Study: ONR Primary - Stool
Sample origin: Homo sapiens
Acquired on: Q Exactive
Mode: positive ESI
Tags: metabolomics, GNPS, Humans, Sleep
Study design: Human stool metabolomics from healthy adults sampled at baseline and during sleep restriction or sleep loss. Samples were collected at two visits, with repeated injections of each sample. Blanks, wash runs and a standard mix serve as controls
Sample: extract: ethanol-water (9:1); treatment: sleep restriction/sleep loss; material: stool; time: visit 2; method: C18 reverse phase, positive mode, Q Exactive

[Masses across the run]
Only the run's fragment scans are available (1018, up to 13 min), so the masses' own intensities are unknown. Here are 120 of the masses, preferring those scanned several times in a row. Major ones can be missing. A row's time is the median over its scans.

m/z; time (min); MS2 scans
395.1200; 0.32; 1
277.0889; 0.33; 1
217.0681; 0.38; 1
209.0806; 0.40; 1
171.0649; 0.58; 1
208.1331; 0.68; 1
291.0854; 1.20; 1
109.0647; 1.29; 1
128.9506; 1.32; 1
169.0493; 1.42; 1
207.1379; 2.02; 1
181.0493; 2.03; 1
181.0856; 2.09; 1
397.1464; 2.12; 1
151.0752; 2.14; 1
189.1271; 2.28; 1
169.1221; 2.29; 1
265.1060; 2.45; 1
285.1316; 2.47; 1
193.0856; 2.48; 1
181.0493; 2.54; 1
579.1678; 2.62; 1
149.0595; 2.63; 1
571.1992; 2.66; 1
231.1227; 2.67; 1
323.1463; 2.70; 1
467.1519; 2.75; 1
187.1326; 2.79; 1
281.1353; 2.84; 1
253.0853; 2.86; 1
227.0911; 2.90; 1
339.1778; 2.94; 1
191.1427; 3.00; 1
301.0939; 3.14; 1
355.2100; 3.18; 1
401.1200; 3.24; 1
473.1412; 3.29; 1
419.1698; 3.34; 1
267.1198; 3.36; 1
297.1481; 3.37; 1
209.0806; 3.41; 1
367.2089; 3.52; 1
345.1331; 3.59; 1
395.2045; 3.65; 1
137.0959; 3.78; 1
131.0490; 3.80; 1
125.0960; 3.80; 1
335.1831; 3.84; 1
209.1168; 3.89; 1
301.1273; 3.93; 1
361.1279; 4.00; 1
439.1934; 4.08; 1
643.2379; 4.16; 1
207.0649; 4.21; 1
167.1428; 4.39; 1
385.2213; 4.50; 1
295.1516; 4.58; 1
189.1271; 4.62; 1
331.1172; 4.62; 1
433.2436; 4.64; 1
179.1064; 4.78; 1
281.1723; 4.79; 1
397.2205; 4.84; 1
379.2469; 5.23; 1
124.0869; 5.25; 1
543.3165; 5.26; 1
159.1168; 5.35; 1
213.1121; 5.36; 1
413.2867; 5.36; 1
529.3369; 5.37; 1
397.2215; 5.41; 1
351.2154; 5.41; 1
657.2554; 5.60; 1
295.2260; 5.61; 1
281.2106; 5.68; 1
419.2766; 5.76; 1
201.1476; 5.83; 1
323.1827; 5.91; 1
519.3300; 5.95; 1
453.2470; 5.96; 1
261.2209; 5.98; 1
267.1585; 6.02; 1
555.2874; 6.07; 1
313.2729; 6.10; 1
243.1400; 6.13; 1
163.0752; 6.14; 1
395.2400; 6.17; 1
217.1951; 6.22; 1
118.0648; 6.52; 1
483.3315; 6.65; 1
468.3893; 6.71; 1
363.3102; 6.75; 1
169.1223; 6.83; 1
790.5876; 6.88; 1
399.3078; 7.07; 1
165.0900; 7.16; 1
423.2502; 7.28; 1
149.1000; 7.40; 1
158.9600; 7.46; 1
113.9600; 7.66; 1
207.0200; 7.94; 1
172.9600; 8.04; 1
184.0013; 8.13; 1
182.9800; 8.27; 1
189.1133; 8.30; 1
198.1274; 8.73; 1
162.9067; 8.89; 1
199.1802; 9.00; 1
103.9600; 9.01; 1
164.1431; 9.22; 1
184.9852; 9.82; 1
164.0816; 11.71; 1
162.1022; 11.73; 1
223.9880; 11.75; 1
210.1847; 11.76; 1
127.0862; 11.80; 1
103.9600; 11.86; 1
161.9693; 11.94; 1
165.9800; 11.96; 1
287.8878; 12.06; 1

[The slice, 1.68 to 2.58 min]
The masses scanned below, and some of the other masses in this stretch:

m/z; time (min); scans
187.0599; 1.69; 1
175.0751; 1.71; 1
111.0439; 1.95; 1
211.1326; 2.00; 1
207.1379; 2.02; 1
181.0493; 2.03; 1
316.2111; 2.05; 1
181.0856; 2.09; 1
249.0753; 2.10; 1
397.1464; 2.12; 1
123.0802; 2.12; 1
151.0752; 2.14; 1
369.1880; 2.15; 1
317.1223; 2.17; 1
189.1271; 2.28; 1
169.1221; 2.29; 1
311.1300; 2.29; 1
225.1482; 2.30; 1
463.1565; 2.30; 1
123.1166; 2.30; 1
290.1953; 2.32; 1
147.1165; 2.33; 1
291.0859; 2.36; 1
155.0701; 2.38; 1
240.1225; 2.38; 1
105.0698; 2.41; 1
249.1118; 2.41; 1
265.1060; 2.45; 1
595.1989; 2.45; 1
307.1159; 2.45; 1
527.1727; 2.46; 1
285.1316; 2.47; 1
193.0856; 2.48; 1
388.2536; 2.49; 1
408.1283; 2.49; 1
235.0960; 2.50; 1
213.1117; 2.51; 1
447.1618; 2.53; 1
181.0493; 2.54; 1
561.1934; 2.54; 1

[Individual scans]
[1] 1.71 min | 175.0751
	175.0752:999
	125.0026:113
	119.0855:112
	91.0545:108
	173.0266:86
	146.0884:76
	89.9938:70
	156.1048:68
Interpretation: Tentative composition C11H11O2+.

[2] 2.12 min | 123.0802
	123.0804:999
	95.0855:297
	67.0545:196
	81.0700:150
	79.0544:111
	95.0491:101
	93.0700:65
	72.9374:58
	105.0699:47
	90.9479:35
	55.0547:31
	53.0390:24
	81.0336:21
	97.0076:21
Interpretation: Composition C8H11O+; not identified further. Confidence 1.00.
Peak assignments: 123.0804: C8H11O+ (precursor) | 105.0699: C8H9+ loss of H2O | 95.0855: C7H11+ loss of CO | 95.0491: C6H7O+ loss of C2H4 | 93.0700: C7H9+ loss of CH2O | 81.0700: C6H9+ loss of C2H2O | 81.0336: C5H5O+ loss of C3H6 | 79.0544: C6H7+ loss of C2H4O | 67.0545: C5H7+ loss of C3H4O | 55.0547: C4H7+ loss of C4H4O | 53.0390: C4H5+ loss of C4H6O

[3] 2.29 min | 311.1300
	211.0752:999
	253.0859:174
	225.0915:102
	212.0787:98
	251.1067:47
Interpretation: Candidate ion formulas, none certain: C16H23O4S+, score 0.46.

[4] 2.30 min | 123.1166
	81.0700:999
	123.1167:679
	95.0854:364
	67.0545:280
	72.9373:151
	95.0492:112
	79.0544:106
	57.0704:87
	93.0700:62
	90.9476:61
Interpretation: Composition C9H15+; not identified further. Confidence 1.00.
Peak assignments: 123.1167: C9H15+ (precursor) | 95.0854: C7H11+ loss of C2H4 | 93.0700: C7H9+ loss of C2H6 | 81.0700: C6H9+ loss of C3H6 | 79.0544: C6H7+ loss of C3H8 | 67.0545: C5H7+ loss of C4H8 | 57.0704: C4H9+ loss of C5H6

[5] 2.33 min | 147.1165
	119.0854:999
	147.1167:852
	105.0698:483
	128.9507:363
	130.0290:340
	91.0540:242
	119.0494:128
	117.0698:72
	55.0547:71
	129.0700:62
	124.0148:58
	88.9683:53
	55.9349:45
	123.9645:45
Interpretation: Tentative composition C11H15+. Confidence 0.78.
Peak assignments: 147.1167: C11H15+ (precursor) | 119.0854: C9H11+ loss of C2H4 | 117.0698: C9H9+ loss of C2H6 | 105.0698: C8H9+ loss of C3H6 | 91.0540: C7H7+ loss of C4H8 | 55.0547: C4H7+ loss of C7H8

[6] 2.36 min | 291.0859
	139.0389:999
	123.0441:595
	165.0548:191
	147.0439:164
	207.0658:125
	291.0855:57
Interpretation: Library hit: epicatechin; C15H14O6; [M+H]+; OC1Cc2c(O)cc(O)cc2OC1c1ccc(O)c(O)c1. Alternative with the same formula: 3`,4,4`,5,7-Pentahydroxyflavan (Oc1cc(O)c2c(c1)OC(c1ccc(O)c(O)c1)CC2O). (Phenylpropanoids and polyketides / Flavonoids).
Peak assignments: 291.0855: C15H15O6+ (precursor) | 207.0658: C11H11O4+ loss of C4H4O2 | 165.0548: C9H9O3+ loss of C6H6O3 | 147.0439: C9H7O2+ loss of C6H8O4 | 139.0389: C7H7O3+ loss of C8H8O3 | 123.0441: C7H7O2+ loss of C8H8O4

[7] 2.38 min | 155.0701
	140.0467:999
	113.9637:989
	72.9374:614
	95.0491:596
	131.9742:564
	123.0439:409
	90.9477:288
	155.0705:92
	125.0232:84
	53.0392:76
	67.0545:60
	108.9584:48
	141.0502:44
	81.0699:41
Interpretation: Likely formula C8H10O3 ([M+H]+, ion C8H11O3+). Some main peaks are unassigned, so the spectrum may be mixed.

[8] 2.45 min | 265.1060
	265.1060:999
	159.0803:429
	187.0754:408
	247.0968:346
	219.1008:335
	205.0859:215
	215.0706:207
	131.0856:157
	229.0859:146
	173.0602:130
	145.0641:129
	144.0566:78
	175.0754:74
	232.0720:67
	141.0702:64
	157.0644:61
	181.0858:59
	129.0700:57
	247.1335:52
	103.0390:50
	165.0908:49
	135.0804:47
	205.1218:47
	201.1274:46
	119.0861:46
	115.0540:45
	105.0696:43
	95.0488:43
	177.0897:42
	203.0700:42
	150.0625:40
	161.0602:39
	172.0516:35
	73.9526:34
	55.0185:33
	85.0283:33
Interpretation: Composition C14H17O5+; not identified further. Confidence 0.93.
Peak assignments: 265.1060: C14H17O5+ (precursor) | 247.0968: C14H15O4+ loss of H2O | 232.0720: C13H12O4+• | 229.0859: C14H13O3+ loss of 2 H2O | 219.1008: C13H15O3+ loss of CH2O2 | 215.0706: C13H11O3+ | 205.0859: C12H13O3+ loss of C2H4O2 | 203.0700: C12H11O3+ loss of C2H6O2 | 187.0754: C12H11O2+ loss of C2H6O3 | 181.0858: C10H13O3+ loss of C4H4O2 | 175.0754: C11H11O2+ loss of C3H6O3 | 173.0602: C11H9O2+ loss of C3H8O3 | 165.0908: C10H13O2+ loss of C4H4O3 | 161.0602: C10H9O2+ loss of C4H8O3 | 159.0803: C11H11O+ loss of C3H6O4 | 157.0644: C11H9O+ loss of C3H8O4 | 145.0641: C10H9O+ loss of C4H8O4 | 144.0566: C10H8O+• | 141.0702: C11H9+ loss of C3H8O5 | 135.0804: C9H11O+ loss of C5H6O4 | 131.0856: C10H11+ loss of C4H6O5 | 129.0700: C10H9+ loss of C4H8O5 | 119.0861: C9H11+ loss of C5H6O5 | 115.0540: C9H7+ loss of C5H10O5 | 105.0696: C8H9+ loss of C6H8O5 | 103.0390: C4H7O3+ loss of C10H10O2 | 95.0488: C6H7O+ loss of C8H10O4 | 85.0283: C4H5O2+ loss of C10H12O3 | 55.0185: C3H3O+

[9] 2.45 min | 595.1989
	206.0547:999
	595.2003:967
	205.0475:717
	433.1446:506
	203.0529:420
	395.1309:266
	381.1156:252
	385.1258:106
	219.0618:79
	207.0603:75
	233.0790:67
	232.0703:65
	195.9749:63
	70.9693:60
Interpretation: Likely formula C26H36O14 ([M+Na]+, ion C26H36NaO14+). Confidence 0.93. Class: Lignan glycosides. A better scan would help confirm this.
Peak assignments: 595.2003: C26H36NaO14+ (precursor) | 395.1309: C17H24NaO9+ | 385.1258: C19H22NaO7+ | 381.1156: C16H22NaO9+ | 233.0790: C11H14NaO4+ | 219.0618: C10H12NaO4+ | 206.0547: C9H11NaO4+• | 205.0475: C9H10NaO4+ | 203.0529: C6H12NaO6+
Candidates for C26H36O14 [M+Na]+, with the chance of each: 0.18 COc1cc(CO)cc(OC)c1OC(CO)C(O)c1cc(OC)c(OC2OC(CO)C(O)C(O)C2O)c(OC)c1 (in silico) | 0.82 not listed

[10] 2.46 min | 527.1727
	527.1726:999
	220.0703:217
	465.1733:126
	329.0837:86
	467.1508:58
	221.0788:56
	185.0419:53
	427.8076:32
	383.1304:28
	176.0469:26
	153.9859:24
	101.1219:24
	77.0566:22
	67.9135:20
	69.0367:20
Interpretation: Likely formula C22H32O13 ([M+Na]+, ion C22H32NaO13+). Confidence 0.94. Class: Saccharolipids.
Peak assignments: 527.1726: C22H32NaO13+ (precursor) | 467.1508: C20H28NaO11+ loss of C2H4O2 | 465.1733: C21H30NaO10+ loss of CH2O3 | 383.1304: C16H24NaO9+ loss of C6H8O4 | 329.0837: C12H18NaO9+ loss of C10H14O4 | 221.0788: C10H14NaO4+ | 220.0703: C10H13NaO4+• | 185.0419: C6H10NaO5+ | 176.0469: C10H8O3+•
Candidates for C22H32O13 [M+Na]+, with the chance of each: 0.10 COc1cc(CCO)cc(OC)c1OC1OC(COC(=O)CC(C)(O)CC(=O)O)C(O)C(O)C1O (in silico) | 0.04 COc1cc(CC(O)CO)ccc1OC1OC(COC(=O)CC(C)(O)CC(=O)O)C(O)C(O)C1O (in silico) | 0.86 not listed

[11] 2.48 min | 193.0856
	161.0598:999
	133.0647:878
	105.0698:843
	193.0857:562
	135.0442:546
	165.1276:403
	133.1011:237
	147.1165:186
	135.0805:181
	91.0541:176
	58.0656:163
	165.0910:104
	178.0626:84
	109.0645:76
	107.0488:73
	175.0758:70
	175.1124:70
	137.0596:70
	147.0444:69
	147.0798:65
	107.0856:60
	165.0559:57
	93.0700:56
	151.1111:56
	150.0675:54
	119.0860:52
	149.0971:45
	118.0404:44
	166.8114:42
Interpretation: Composition C11H13O3+; not identified further. A better scan would help confirm this. Confidence 0.98.
Peak assignments: 193.0857: C11H13O3+ (precursor) | 175.0758: C11H11O2+ loss of H2O | 165.0910: C10H13O2+ loss of CO | 161.0598: C10H9O2+ loss of CH4O | 147.0798: C10H11O+ loss of CH2O2 | 147.0444: C9H7O2+ loss of C2H6O | 137.0596: C8H9O2+ loss of C3H4O | 135.0805: C9H11O+ loss of C2H2O2 | 135.0442: C8H7O2+ loss of C3H6O | 133.0647: C9H9O+ loss of C2H4O2 | 119.0860: C9H11+ loss of C2H2O3 | 109.0645: C7H9O+ loss of C4H4O2 | 107.0856: C8H11+ loss of C3H2O3 | 107.0488: C7H7O+ loss of C4H6O2 | 105.0698: C8H9+ loss of C3H4O3 | 93.0700: C7H9+ loss of C4H4O3 | 91.0541: C7H7+ loss of C4H6O3

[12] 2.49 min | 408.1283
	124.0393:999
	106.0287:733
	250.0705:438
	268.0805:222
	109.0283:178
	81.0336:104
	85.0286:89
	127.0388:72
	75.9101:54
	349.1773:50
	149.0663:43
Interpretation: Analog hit: Poliothrysoside | O=C(OCC1OC(Oc2ccc(O)cc2CO)C(O)C(O)C1O)c1ccccc1 | [M+H]+ | delta +0.9952 | +N -CH. Formula C19H21NO9, [M+H]+. The link is tentative.
Peak assignments: 268.0805: C12H14NO6+ loss of C7H8O3 | 250.0705: C12H12NO5+ loss of C7H10O4 | 127.0388: C6H7O3+ | 124.0393: C6H6NO2+ | 109.0283: C6H5O2+ | 106.0287: C6H4NO+ | 85.0286: C4H5O2+ | 81.0336: C5H5O+

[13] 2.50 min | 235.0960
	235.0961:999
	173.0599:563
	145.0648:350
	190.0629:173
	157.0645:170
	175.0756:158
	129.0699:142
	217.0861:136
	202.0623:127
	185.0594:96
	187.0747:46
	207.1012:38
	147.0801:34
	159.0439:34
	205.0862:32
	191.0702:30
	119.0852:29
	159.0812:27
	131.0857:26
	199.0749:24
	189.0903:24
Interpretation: Composition C13H15O4+; not identified further. Confidence 1.00.
Peak assignments: 235.0961: C13H15O4+ (precursor) | 217.0861: C13H13O3+ loss of H2O | 207.1012: C12H15O3+ loss of CO | 205.0862: C12H13O3+ loss of CH2O | 202.0623: C12H10O3+• | 199.0749: C13H11O2+ loss of 2 H2O | 191.0702: C11H11O3+ loss of C2H4O | 190.0629: C11H10O3+• | 189.0903: C12H13O2+ loss of CH2O2 | 187.0747: C12H11O2+ loss of CH4O2 | 185.0594: C12H9O2+ | 175.0756: C11H11O2+ loss of C2H4O2 | 173.0599: C11H9O2+ loss of C2H6O2 | 159.0812: C11H11O+ loss of C2H4O3 | 159.0439: C10H7O2+ loss of C3H8O2 | 157.0645: C11H9O+ loss of C2H6O3 | 147.0801: C10H11O+ loss of C3H4O3 | 145.0648: C10H9O+ loss of C3H6O3 | 131.0857: C10H11+ loss of C3H4O4 | 129.0699: C10H9+ loss of C3H6O4 | 119.0852: C9H11+ loss of C4H4O4

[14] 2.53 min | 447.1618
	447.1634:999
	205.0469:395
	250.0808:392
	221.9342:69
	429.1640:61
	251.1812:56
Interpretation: Composition C21H28NaO9+; not identified further. Confidence 0.94.
Peak assignments: 447.1634: C21H28NaO9+ (precursor) | 250.0808: C11H15NaO5+• | 205.0469: C9H10NaO4+

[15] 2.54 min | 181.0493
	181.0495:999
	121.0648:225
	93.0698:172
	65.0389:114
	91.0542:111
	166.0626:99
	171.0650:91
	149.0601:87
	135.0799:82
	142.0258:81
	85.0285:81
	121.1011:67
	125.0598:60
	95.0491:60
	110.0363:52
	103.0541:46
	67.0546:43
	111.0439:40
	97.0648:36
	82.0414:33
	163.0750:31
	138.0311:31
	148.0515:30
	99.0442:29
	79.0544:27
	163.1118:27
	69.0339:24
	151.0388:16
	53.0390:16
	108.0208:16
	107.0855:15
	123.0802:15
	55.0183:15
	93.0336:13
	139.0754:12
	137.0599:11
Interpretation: Composition C9H9O4+; not identified further. Confidence 1.00.
Peak assignments: 181.0495: C9H9O4+ (precursor) | 151.0388: C8H7O3+ loss of CH2O | 142.0258: C6H6O4+• | 138.0311: C7H6O3+• | 137.0599: C8H9O2+ loss of CO2 | 125.0598: C7H9O2+ loss of C2O2 | 111.0439: C6H7O2+ loss of C3H2O2 | 110.0363: C6H6O2+• | 103.0541: C8H7+ loss of CH2O4 | 99.0442: C5H7O2+ loss of C4H2O2 | 97.0648: C6H9O+ loss of C3O3 | 95.0491: C6H7O+ loss of C3H2O3 | 93.0698: C7H9+ loss of C2O4 | 93.0336: C6H5O+ loss of C3H4O3 | 91.0542: C7H7+ loss of C2H2O4 | 85.0285: C4H5O2+ loss of C5H4O2 | 79.0544: C6H7+ loss of C3H2O4 | 69.0339: C4H5O+ loss of C5H4O3 | 67.0546: C5H7+ loss of C4H2O4 | 65.0389: C5H5+ loss of C4H4O4 | 55.0183: C3H3O+ loss of C6H6O3 | 53.0390: C4H5+ loss of C5H4O4

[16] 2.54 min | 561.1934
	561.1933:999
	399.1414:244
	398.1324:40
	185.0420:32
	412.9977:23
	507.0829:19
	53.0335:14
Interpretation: Likely formula C26H34O12 ([M+Na]+, ion C26H34NaO12+). Confidence 0.96.
Peak assignments: 561.1933: C26H34NaO12+ (precursor) | 399.1414: C20H24NaO7+ loss of C6H10O5 | 398.1324: C20H23NaO7+• | 185.0420: C6H10NaO5+

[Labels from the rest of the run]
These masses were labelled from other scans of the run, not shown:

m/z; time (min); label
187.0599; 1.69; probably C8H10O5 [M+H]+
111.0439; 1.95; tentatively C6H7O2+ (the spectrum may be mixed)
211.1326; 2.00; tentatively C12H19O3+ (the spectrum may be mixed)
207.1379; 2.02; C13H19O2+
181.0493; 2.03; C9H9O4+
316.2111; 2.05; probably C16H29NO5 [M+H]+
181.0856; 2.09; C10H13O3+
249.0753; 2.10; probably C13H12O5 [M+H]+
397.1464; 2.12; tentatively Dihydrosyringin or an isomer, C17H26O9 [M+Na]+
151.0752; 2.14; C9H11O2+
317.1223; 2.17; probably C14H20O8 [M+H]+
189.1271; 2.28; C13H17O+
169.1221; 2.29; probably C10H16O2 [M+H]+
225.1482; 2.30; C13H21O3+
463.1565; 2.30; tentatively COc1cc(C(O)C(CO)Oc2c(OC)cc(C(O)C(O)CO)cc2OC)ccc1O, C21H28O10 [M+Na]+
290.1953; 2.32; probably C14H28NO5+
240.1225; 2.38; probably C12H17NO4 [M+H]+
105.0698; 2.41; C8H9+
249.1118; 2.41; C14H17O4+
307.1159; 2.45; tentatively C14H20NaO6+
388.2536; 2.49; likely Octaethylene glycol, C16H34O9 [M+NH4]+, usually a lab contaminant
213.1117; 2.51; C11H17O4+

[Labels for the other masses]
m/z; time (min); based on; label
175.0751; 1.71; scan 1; tentatively C11H11O2+
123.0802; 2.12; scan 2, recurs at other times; C8H11O+ (perhaps background, or a peak's tail)
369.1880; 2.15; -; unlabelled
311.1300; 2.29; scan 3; unlabelled
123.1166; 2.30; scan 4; C9H15+
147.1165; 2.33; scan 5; tentatively C11H15+
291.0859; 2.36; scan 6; putatively epicatechin or an isomer, C15H14O6 [M+H]+
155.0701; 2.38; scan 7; probably C8H10O3 [M+H]+ (the spectrum may be mixed)
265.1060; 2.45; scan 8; C14H17O5+
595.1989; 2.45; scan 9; probably C26H36O14 [M+Na]+
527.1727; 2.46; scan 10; probably C22H32O13 [M+Na]+
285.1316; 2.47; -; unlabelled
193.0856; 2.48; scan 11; probably C11H13O3+
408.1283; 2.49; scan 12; probably C19H21NO9 [M+H]+
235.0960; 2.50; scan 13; C13H15O4+
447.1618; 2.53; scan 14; C21H28NaO9+
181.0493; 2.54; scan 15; C9H9O4+
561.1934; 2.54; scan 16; probably C26H34O12 [M+Na]+